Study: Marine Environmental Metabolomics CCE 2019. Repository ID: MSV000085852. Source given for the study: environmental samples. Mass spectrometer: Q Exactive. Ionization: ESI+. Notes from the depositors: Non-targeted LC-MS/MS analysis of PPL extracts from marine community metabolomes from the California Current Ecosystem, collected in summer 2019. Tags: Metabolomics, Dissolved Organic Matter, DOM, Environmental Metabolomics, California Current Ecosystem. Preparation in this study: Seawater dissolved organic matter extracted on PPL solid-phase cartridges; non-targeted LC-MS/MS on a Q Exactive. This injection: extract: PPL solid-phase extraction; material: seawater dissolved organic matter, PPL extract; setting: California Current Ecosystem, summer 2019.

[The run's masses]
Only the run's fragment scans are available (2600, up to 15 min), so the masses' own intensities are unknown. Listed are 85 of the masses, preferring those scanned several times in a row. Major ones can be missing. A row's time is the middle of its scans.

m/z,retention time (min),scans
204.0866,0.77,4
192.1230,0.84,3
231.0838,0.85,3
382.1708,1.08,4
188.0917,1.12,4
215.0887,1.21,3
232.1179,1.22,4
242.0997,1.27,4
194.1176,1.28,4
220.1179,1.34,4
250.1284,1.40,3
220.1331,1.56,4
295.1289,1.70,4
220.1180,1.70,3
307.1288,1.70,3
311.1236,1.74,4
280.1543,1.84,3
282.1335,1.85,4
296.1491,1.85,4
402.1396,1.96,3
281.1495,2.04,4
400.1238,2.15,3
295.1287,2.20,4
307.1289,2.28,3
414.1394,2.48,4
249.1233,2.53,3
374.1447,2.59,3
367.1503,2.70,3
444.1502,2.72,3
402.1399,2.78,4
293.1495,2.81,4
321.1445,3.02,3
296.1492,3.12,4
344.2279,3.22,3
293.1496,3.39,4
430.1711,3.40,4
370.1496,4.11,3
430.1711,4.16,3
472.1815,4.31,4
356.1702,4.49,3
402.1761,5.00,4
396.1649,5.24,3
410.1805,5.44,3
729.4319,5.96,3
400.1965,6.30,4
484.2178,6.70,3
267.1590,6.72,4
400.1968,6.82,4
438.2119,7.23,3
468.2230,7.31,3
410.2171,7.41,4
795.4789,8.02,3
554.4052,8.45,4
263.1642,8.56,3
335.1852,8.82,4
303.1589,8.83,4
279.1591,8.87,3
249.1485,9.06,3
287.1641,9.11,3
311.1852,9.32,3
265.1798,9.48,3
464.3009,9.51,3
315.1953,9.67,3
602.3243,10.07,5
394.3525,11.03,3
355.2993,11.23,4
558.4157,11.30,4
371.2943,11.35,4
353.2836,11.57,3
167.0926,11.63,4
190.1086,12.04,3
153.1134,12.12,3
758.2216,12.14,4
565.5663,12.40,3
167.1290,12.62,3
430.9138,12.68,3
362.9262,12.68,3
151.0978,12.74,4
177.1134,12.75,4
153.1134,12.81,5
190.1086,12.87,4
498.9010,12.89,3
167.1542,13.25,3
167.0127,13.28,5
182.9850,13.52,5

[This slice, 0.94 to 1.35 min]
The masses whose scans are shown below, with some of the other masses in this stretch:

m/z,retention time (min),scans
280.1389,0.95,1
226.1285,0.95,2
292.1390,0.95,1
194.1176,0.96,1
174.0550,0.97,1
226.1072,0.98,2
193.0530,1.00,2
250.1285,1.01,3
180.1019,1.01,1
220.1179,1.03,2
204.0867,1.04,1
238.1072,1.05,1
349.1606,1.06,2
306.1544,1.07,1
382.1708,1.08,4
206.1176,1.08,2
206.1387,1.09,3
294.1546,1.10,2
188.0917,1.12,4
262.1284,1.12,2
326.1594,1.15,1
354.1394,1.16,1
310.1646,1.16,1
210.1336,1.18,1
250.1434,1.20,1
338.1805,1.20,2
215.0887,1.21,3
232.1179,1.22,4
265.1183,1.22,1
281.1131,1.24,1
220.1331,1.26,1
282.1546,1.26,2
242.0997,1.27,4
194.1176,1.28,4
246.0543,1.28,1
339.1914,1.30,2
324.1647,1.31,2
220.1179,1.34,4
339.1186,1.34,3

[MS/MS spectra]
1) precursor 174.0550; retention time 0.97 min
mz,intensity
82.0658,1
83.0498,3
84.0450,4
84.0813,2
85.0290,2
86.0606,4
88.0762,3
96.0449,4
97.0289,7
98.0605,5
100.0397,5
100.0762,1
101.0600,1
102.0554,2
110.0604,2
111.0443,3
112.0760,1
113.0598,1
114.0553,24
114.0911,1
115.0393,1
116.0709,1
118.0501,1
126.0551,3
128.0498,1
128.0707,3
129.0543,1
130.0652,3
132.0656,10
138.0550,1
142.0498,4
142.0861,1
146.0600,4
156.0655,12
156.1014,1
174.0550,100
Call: C10H8NO2+; most likely C10H7NO2 as [M+H]+. No structure assigned.

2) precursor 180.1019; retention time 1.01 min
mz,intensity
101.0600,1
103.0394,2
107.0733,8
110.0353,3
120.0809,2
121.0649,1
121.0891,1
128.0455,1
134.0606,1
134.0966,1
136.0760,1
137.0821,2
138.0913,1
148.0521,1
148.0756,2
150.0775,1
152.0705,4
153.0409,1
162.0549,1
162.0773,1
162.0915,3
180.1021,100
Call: C10H14NO2+; most likely C10H13NO2 as [M+H]+. No structure assigned. (p = 0.87).
Annotated peaks:
180.1021 precursor
162.0915 C10H12NO+
152.0705 C8H10NO2+
148.0756 C9H10NO+
138.0913 C8H12NO+
136.0760 C8H10NO+
134.0966 C9H12N+
134.0606 C8H8NO+
121.0649 C8H9O+
120.0809 C8H10N+
107.0733 C7H9N+•
101.0600 C5H9O2+

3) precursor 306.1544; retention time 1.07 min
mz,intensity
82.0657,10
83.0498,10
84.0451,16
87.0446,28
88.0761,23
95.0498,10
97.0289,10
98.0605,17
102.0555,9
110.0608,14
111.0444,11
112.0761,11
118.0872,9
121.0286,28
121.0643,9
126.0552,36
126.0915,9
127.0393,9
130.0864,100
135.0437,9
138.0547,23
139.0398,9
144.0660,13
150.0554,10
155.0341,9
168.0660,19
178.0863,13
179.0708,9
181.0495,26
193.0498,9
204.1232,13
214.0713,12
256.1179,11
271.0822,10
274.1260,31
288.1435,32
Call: The ion is C13H24NO7+. (p = 0.99).
Annotated peaks:
256.1179 C12H18NO5+
204.1232 C9H18NO4+
193.0498 C10H9O4+
179.0708 C10H11O3+
178.0863 C10H12NO2+
168.0660 C8H10NO3+
155.0341 C7H7O4+
150.0554 C8H8NO2+
144.0660 C6H10NO3+
139.0398 C7H7O3+
138.0547 C7H8NO2+
135.0437 C8H7O2+
130.0864 C6H12NO2+
127.0393 C6H7O3+
126.0915 C7H12NO+
126.0552 C6H8NO2+
121.0643 C8H9O+
121.0286 C7H5O2+
118.0872 C5H12NO2+
112.0761 C6H10NO+
111.0444 C6H7O2+
110.0608 C6H8NO+
102.0555 C4H8NO2+
98.0605 C5H8NO+
97.0289 C5H5O2+
95.0498 C6H7O+
88.0761 C4H10NO+
87.0446 C4H7O2+
84.0451 C4H6NO+
83.0498 C5H7O+
82.0657 C5H8N+

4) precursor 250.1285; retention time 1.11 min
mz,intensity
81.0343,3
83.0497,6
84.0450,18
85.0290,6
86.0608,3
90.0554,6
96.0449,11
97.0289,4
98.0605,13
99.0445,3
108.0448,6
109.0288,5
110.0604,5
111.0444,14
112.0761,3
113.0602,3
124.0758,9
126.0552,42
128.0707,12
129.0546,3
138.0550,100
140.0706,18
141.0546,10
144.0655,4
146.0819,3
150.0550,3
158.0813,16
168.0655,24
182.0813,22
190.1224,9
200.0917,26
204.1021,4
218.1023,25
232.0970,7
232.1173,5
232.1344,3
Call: [M+H]+ of C10H19NO6; a weak lead is COC1OC(CO)C(OC)C(O)C1NC(C)=O or something close to it. (p = 0.50). Likely class: Organooxygen compounds.
Annotated peaks:
218.1023 C9H16NO5+
200.0917 C9H14NO4+
182.0813 C9H12NO3+
168.0655 C8H10NO3+
158.0813 C7H12NO3+
141.0546 C7H9O3+
140.0706 C7H10NO2+
138.0550 C7H8NO2+
128.0707 C6H10NO2+
126.0552 C6H8NO2+
124.0758 C7H10NO+
111.0444 C6H7O2+
110.0604 C6H8NO+
109.0288 C6H5O2+
108.0448 C6H6NO+
98.0605 C5H8NO+
97.0289 C5H5O2+
96.0449 C5H6NO+
90.0554 C3H8NO2+
85.0290 C4H5O2+
84.0450 C4H6NO+
83.0497 C5H7O+

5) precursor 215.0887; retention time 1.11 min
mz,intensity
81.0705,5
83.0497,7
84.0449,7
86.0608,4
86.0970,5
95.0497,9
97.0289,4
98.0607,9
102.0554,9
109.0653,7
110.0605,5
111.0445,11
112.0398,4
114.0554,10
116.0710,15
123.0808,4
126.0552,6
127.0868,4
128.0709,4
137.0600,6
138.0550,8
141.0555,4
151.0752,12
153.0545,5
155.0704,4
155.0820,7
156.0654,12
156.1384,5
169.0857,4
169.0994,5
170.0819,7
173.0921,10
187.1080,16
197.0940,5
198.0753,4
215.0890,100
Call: Small ions: 173.0921 C7H13N2O3+, 156.0654 C7H10NO3+, 155.0820 C7H11N2O2+, 138.0550 C7H8NO2+.

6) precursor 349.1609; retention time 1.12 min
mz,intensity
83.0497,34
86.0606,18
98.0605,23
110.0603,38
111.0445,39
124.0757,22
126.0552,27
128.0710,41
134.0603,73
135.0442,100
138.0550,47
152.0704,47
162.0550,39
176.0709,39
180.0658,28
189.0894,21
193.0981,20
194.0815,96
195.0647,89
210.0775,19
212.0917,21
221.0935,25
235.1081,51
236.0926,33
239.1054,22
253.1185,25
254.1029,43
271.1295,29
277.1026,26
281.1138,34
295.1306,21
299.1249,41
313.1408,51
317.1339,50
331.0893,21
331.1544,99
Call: C14H25N2O8+; most likely C14H24N2O8 as [M+H]+. No structure assigned. (p = 0.90).
Annotated peaks:
313.1408 C14H21N2O6+
299.1249 C13H19N2O6+
295.1306 C14H19N2O5+
281.1138 C13H17N2O5+
277.1026 C10H17N2O7+
271.1295 C12H19N2O5+
254.1029 C12H16NO5+
253.1185 C12H17N2O4+
236.0926 C12H14NO4+
235.1081 C12H15N2O3+
221.0935 C11H13N2O3+
212.0917 C10H14NO4+
180.0658 C9H10NO3+
176.0709 C10H10NO2+
162.0550 C9H8NO2+
152.0704 C8H10NO2+
138.0550 C7H8NO2+
135.0442 C8H7O2+
134.0603 C8H8NO+
128.0710 C6H10NO2+
126.0552 C6H8NO2+
124.0757 C7H10NO+
111.0445 C6H7O2+
110.0603 C6H8NO+
98.0605 C5H8NO+
86.0606 C4H8NO+
83.0497 C5H7O+

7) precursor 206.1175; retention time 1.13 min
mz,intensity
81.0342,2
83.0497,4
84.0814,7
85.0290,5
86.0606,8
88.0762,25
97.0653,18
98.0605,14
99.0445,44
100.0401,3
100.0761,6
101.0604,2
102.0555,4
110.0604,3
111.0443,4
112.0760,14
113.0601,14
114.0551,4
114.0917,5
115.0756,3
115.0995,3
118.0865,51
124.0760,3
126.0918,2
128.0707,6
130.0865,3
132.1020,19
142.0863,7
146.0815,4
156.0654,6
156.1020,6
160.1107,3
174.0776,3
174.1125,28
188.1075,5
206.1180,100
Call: Best ion formula, uncertain: C12H16NO2+. (p = 0.81).
Annotated peaks:
206.1180 precursor
188.1075 C12H14NO+
156.1020 C8H14NO2+
142.0863 C7H12NO2+
130.0865 C6H12NO2+
128.0707 C6H10NO2+
126.0918 C7H12NO+
124.0760 C7H10NO+
118.0865 C5H12NO2+
115.0756 C6H11O2+
114.0917 C6H12NO+
114.0551 C5H8NO2+
113.0601 C6H9O2+
112.0760 C6H10NO+
111.0443 C6H7O2+
110.0604 C6H8NO+
102.0555 C4H8NO2+
101.0604 C5H9O2+
100.0761 C5H10NO+
100.0401 C4H6NO2+
99.0445 C5H7O2+
98.0605 C5H8NO+
97.0653 C6H9O+
88.0762 C4H10NO+
86.0606 C4H8NO+
85.0290 C4H5O2+
84.0814 C5H10N+
83.0497 C5H7O+
81.0342 C5H5O+

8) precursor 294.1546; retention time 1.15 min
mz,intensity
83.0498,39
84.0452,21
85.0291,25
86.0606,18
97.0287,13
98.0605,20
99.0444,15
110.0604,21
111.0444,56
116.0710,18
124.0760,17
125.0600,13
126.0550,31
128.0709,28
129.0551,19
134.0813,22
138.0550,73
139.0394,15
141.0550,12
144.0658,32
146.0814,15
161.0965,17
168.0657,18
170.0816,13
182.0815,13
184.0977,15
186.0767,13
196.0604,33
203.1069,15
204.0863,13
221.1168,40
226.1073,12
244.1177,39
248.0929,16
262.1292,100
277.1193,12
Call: C12H24NO7+; most likely C12H23NO7 as [M+H]+. No structure assigned. (p = 0.94). Likely class: Organooxygen compounds.
Annotated peaks:
262.1292 C11H20NO6+
244.1177 C11H18NO5+
226.1073 C11H16NO4+
204.0863 C8H14NO5+
196.0604 C9H10NO4+
184.0977 C9H14NO3+
182.0815 C9H12NO3+
161.0965 C11H13O+
146.0814 C6H12NO3+
144.0658 C6H10NO3+
141.0550 C7H9O3+
139.0394 C7H7O3+
138.0550 C7H8NO2+
134.0813 C5H12NO3+
129.0551 C6H9O3+
128.0709 C6H10NO2+
126.0550 C6H8NO2+
125.0600 C7H9O2+
124.0760 C7H10NO+
116.0710 C5H10NO2+
111.0444 C6H7O2+
110.0604 C6H8NO+
99.0444 C5H7O2+
98.0605 C5H8NO+
97.0287 C5H5O2+
86.0606 C4H8NO+
85.0291 C4H5O2+
84.0452 C4H6NO+
83.0498 C5H7O+

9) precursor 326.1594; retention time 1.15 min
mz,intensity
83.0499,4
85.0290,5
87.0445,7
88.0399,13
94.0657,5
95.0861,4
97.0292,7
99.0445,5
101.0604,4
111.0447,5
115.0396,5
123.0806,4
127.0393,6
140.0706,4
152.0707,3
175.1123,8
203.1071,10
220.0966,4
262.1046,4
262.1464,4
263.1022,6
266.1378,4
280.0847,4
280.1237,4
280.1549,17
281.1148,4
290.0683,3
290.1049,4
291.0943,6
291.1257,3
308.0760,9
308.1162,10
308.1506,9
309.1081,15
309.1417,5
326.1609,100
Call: The ion is C16H24NO6+. (p = 0.91).
Annotated peaks:
326.1609 precursor
308.1506 C16H22NO5+
280.1549 C15H22NO4+
220.0966 C12H14NO3+
203.1071 C13H15O2+
175.1123 C12H15O+
152.0707 C8H10NO2+
140.0706 C7H10NO2+
127.0393 C6H7O3+
123.0806 C8H11O+
115.0396 C5H7O3+
111.0447 C6H7O2+
101.0604 C5H9O2+
99.0445 C5H7O2+
97.0292 C5H5O2+
95.0861 C7H11+
94.0657 C6H8N+
88.0399 C3H6NO2+
87.0445 C4H7O2+
85.0290 C4H5O2+
83.0499 C5H7O+

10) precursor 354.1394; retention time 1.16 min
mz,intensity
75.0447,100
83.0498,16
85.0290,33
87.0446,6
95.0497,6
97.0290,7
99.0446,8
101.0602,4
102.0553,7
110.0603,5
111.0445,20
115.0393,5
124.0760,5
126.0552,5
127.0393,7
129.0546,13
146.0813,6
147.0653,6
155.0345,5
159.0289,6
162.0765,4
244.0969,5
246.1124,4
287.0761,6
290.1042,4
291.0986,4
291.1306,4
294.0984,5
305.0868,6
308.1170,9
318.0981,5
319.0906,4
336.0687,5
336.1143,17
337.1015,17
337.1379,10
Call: C13H24NO10+; most likely C13H20O10 as [M+NH4]+. No structure assigned. (p = 0.86).
Annotated peaks:
305.0868 C12H17O9+
287.0761 C12H15O8+
159.0289 C6H7O5+
155.0345 C7H7O4+
147.0653 C6H11O4+
129.0546 C6H9O3+
127.0393 C6H7O3+
115.0393 C5H7O3+
111.0445 C6H7O2+
101.0602 C5H9O2+
99.0446 C5H7O2+
97.0290 C5H5O2+
95.0497 C6H7O+
87.0446 C4H7O2+
85.0290 C4H5O2+
83.0498 C5H7O+
75.0447 C3H7O2+

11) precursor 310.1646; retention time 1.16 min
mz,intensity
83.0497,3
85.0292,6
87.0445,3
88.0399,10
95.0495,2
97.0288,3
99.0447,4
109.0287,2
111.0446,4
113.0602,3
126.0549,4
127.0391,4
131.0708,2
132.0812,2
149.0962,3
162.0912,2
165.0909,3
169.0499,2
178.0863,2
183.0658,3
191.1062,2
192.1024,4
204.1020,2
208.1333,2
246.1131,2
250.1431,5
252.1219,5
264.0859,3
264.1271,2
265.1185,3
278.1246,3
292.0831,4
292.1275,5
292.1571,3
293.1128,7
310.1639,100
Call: Best ion formula, uncertain: C16H24NO5+. (p = 0.75).
Annotated peaks:
310.1639 precursor
246.1131 C14H16NO3+
208.1333 C12H18NO2+
204.1020 C12H14NO2+
192.1024 C11H14NO2+
191.1062 C12H15O2+
183.0658 C9H11O4+
178.0863 C10H12NO2+
169.0499 C8H9O4+
165.0909 C10H13O2+
162.0912 C10H12NO+
149.0962 C10H13O+
132.0812 C9H10N+
131.0708 C6H11O3+
127.0391 C6H7O3+
126.0549 C6H8NO2+
113.0602 C6H9O2+
111.0446 C6H7O2+
109.0287 C6H5O2+
99.0447 C5H7O2+
97.0288 C5H5O2+
95.0495 C6H7O+
88.0399 C3H6NO2+
87.0445 C4H7O2+
85.0292 C4H5O2+
83.0497 C5H7O+

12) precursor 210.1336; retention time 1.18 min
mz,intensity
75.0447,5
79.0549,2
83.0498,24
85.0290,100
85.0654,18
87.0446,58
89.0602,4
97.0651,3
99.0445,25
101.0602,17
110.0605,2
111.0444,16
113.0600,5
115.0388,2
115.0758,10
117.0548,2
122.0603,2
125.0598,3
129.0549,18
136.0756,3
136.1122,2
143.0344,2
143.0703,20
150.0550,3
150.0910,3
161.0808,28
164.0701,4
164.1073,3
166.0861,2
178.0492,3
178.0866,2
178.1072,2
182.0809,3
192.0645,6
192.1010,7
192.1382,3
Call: C8H20NO5+; most likely C8H16O5 as [M+NH4]+. No structure assigned. (p = 0.99). Likely class: Organooxygen compounds.
Annotated peaks:
161.0808 C7H13O4+
143.0703 C7H11O3+
129.0549 C6H9O3+
115.0758 C6H11O2+
113.0600 C6H9O2+
111.0444 C6H7O2+
101.0602 C5H9O2+
99.0445 C5H7O2+
87.0446 C4H7O2+
85.0654 C5H9O+
85.0290 C4H5O2+
83.0498 C5H7O+
75.0447 C3H7O2+

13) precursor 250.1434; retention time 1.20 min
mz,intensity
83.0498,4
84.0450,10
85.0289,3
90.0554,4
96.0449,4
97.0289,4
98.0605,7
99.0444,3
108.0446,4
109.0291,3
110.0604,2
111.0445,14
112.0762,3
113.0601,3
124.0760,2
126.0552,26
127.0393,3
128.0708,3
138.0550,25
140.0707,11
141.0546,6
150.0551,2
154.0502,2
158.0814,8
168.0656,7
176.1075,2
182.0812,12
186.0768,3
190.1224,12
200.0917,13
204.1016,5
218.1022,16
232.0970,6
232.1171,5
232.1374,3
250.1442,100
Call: The ion is C14H20NO3+. (p = 1.00).
Annotated peaks:
250.1442 precursor
204.1016 C12H14NO2+
190.1224 C12H16NO+
182.0812 C9H12NO3+
176.1075 C11H14NO+
168.0656 C8H10NO3+
158.0814 C7H12NO3+
154.0502 C7H8NO3+
150.0551 C8H8NO2+
141.0546 C7H9O3+
140.0707 C7H10NO2+
138.0550 C7H8NO2+
128.0708 C6H10NO2+
127.0393 C6H7O3+
126.0552 C6H8NO2+
124.0760 C7H10NO+
113.0601 C6H9O2+
112.0762 C6H10NO+
111.0445 C6H7O2+
110.0604 C6H8NO+
109.0291 C6H5O2+
108.0446 C6H6NO+
99.0444 C5H7O2+
98.0605 C5H8NO+
97.0289 C5H5O2+
96.0449 C5H6NO+
90.0554 C3H8NO2+
85.0289 C4H5O2+
84.0450 C4H6NO+
83.0498 C5H7O+

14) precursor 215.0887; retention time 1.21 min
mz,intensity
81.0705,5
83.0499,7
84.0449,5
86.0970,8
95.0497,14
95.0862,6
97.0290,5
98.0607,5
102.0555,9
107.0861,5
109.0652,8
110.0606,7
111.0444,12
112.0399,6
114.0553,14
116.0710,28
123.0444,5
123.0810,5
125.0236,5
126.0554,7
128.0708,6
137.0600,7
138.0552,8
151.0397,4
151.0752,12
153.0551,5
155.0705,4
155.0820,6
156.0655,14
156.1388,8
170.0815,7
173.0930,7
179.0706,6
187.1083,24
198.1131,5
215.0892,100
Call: Appears at about the same time as scan 12, and together they fit one molecule, C8H16O5, as [M+NH4]+ there and [M+Na]+ here. Going by this scan only: Small ions: 170.0815 C8H12NO3+, 156.0655 C7H10NO3+, 155.0820 C7H11N2O2+, 138.0552 C7H8NO2+.

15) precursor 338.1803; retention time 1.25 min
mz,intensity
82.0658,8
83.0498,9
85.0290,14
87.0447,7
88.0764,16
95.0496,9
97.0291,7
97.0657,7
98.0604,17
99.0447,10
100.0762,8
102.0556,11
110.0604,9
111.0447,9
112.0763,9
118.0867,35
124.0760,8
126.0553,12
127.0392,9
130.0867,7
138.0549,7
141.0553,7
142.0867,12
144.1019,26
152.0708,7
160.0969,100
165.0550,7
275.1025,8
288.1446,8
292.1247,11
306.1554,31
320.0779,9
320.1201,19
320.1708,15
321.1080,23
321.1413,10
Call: The ion is C14H28NO8+. (p = 1.00). Likely class: Organooxygen compounds.
Annotated peaks:
320.1708 C14H26NO7+
306.1554 C13H24NO7+
288.1446 C13H22NO6+
165.0550 C9H9O3+
160.0969 C7H14NO3+
152.0708 C8H10NO2+
144.1019 C7H14NO2+
142.0867 C7H12NO2+
141.0553 C7H9O3+
138.0549 C7H8NO2+
130.0867 C6H12NO2+
127.0392 C6H7O3+
126.0553 C6H8NO2+
124.0760 C7H10NO+
118.0867 C5H12NO2+
112.0763 C6H10NO+
111.0447 C6H7O2+
110.0604 C6H8NO+
102.0556 C4H8NO2+
100.0762 C5H10NO+
99.0447 C5H7O2+
98.0604 C5H8NO+
97.0657 C6H9O+
97.0291 C5H5O2+
95.0496 C6H7O+
88.0764 C4H10NO+
87.0447 C4H7O2+
85.0290 C4H5O2+
83.0498 C5H7O+
82.0658 C5H8N+

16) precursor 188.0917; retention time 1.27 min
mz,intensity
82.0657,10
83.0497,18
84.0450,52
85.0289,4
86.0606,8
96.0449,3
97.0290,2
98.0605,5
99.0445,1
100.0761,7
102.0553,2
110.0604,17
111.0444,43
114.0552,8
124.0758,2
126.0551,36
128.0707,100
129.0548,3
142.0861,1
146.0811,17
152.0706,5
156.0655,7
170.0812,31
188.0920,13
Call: The ion is C8H14NO4+. (p = 1.00). Likely class: Organooxygen compounds. Possibly formed in the source.
Annotated peaks:
188.0920 precursor
170.0812 C8H12NO3+
156.0655 C7H10NO3+
152.0706 C8H10NO2+
146.0811 C6H12NO3+
128.0707 C6H10NO2+
126.0551 C6H8NO2+
114.0552 C5H8NO2+
111.0444 C6H7O2+
110.0604 C6H8NO+
100.0761 C5H10NO+
98.0605 C5H8NO+
86.0606 C4H8NO+
84.0450 C4H6NO+
83.0497 C5H7O+
82.0657 C5H8N+

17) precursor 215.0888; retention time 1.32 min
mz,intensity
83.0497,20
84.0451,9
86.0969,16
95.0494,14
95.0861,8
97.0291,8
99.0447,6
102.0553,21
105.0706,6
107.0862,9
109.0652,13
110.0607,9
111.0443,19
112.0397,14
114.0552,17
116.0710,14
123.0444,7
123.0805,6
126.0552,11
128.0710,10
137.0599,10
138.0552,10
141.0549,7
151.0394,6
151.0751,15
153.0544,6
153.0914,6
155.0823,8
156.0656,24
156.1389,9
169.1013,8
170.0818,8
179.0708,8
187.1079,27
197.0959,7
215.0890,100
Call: Comes out with scan 12, and the two masses fit one molecule, C8H16O5, as [M+NH4]+ there and [M+Na]+ here. From this scan alone: Small ions: 170.0818 C8H12NO3+, 169.1013 C13H13+, 156.0656 C7H10NO3+, 141.0549 C7H9O3+, 138.0552 C7H8NO2+, 105.0706 C8H9+.

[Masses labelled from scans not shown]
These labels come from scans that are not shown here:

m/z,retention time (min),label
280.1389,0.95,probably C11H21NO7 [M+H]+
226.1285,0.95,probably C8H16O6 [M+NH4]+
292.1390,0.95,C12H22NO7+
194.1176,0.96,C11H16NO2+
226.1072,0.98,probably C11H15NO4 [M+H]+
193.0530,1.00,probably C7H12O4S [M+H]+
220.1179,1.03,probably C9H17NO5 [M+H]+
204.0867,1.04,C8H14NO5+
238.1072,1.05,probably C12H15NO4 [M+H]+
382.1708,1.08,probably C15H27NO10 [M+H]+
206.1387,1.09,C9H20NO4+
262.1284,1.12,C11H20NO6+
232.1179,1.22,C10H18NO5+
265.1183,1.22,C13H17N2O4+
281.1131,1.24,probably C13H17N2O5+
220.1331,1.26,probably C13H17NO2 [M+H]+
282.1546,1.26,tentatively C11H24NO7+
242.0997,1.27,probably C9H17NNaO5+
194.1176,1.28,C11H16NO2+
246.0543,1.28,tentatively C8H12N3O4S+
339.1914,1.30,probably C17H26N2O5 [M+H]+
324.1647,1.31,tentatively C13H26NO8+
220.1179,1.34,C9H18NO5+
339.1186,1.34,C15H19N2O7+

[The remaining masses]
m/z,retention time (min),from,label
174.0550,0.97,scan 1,probably C10H7NO2 [M+H]+
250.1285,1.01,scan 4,"tentatively COC1OC(CO)C(OC)C(O)C1NC(C)=O or an isomer, C10H19NO6 [M+H]+"
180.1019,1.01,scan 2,probably C10H13NO2 [M+H]+
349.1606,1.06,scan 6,probably C14H24N2O8 [M+H]+
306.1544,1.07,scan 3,C13H24NO7+
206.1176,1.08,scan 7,tentatively C12H16NO2+
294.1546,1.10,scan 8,probably C12H23NO7 [M+H]+
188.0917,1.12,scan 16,C8H14NO4+
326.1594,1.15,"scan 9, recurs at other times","C16H24NO6+ (perhaps background, or a peak's tail)"
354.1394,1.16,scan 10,probably C13H20O10 [M+NH4]+
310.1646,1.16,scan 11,tentatively C16H24NO5+
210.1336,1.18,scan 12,probably C8H16O5 [M+NH4]+
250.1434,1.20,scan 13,C14H20NO3+
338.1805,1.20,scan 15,C14H28NO8+
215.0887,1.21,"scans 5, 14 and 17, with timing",probably [M+Na]+ of the molecule that gives 210.1336 (C8H16O5)

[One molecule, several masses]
- At 1.18 min, 2 masses probably come from one molecule, C8H16O5: 210.1336 [M+NH4]+ and 215.0887 [M+Na]+.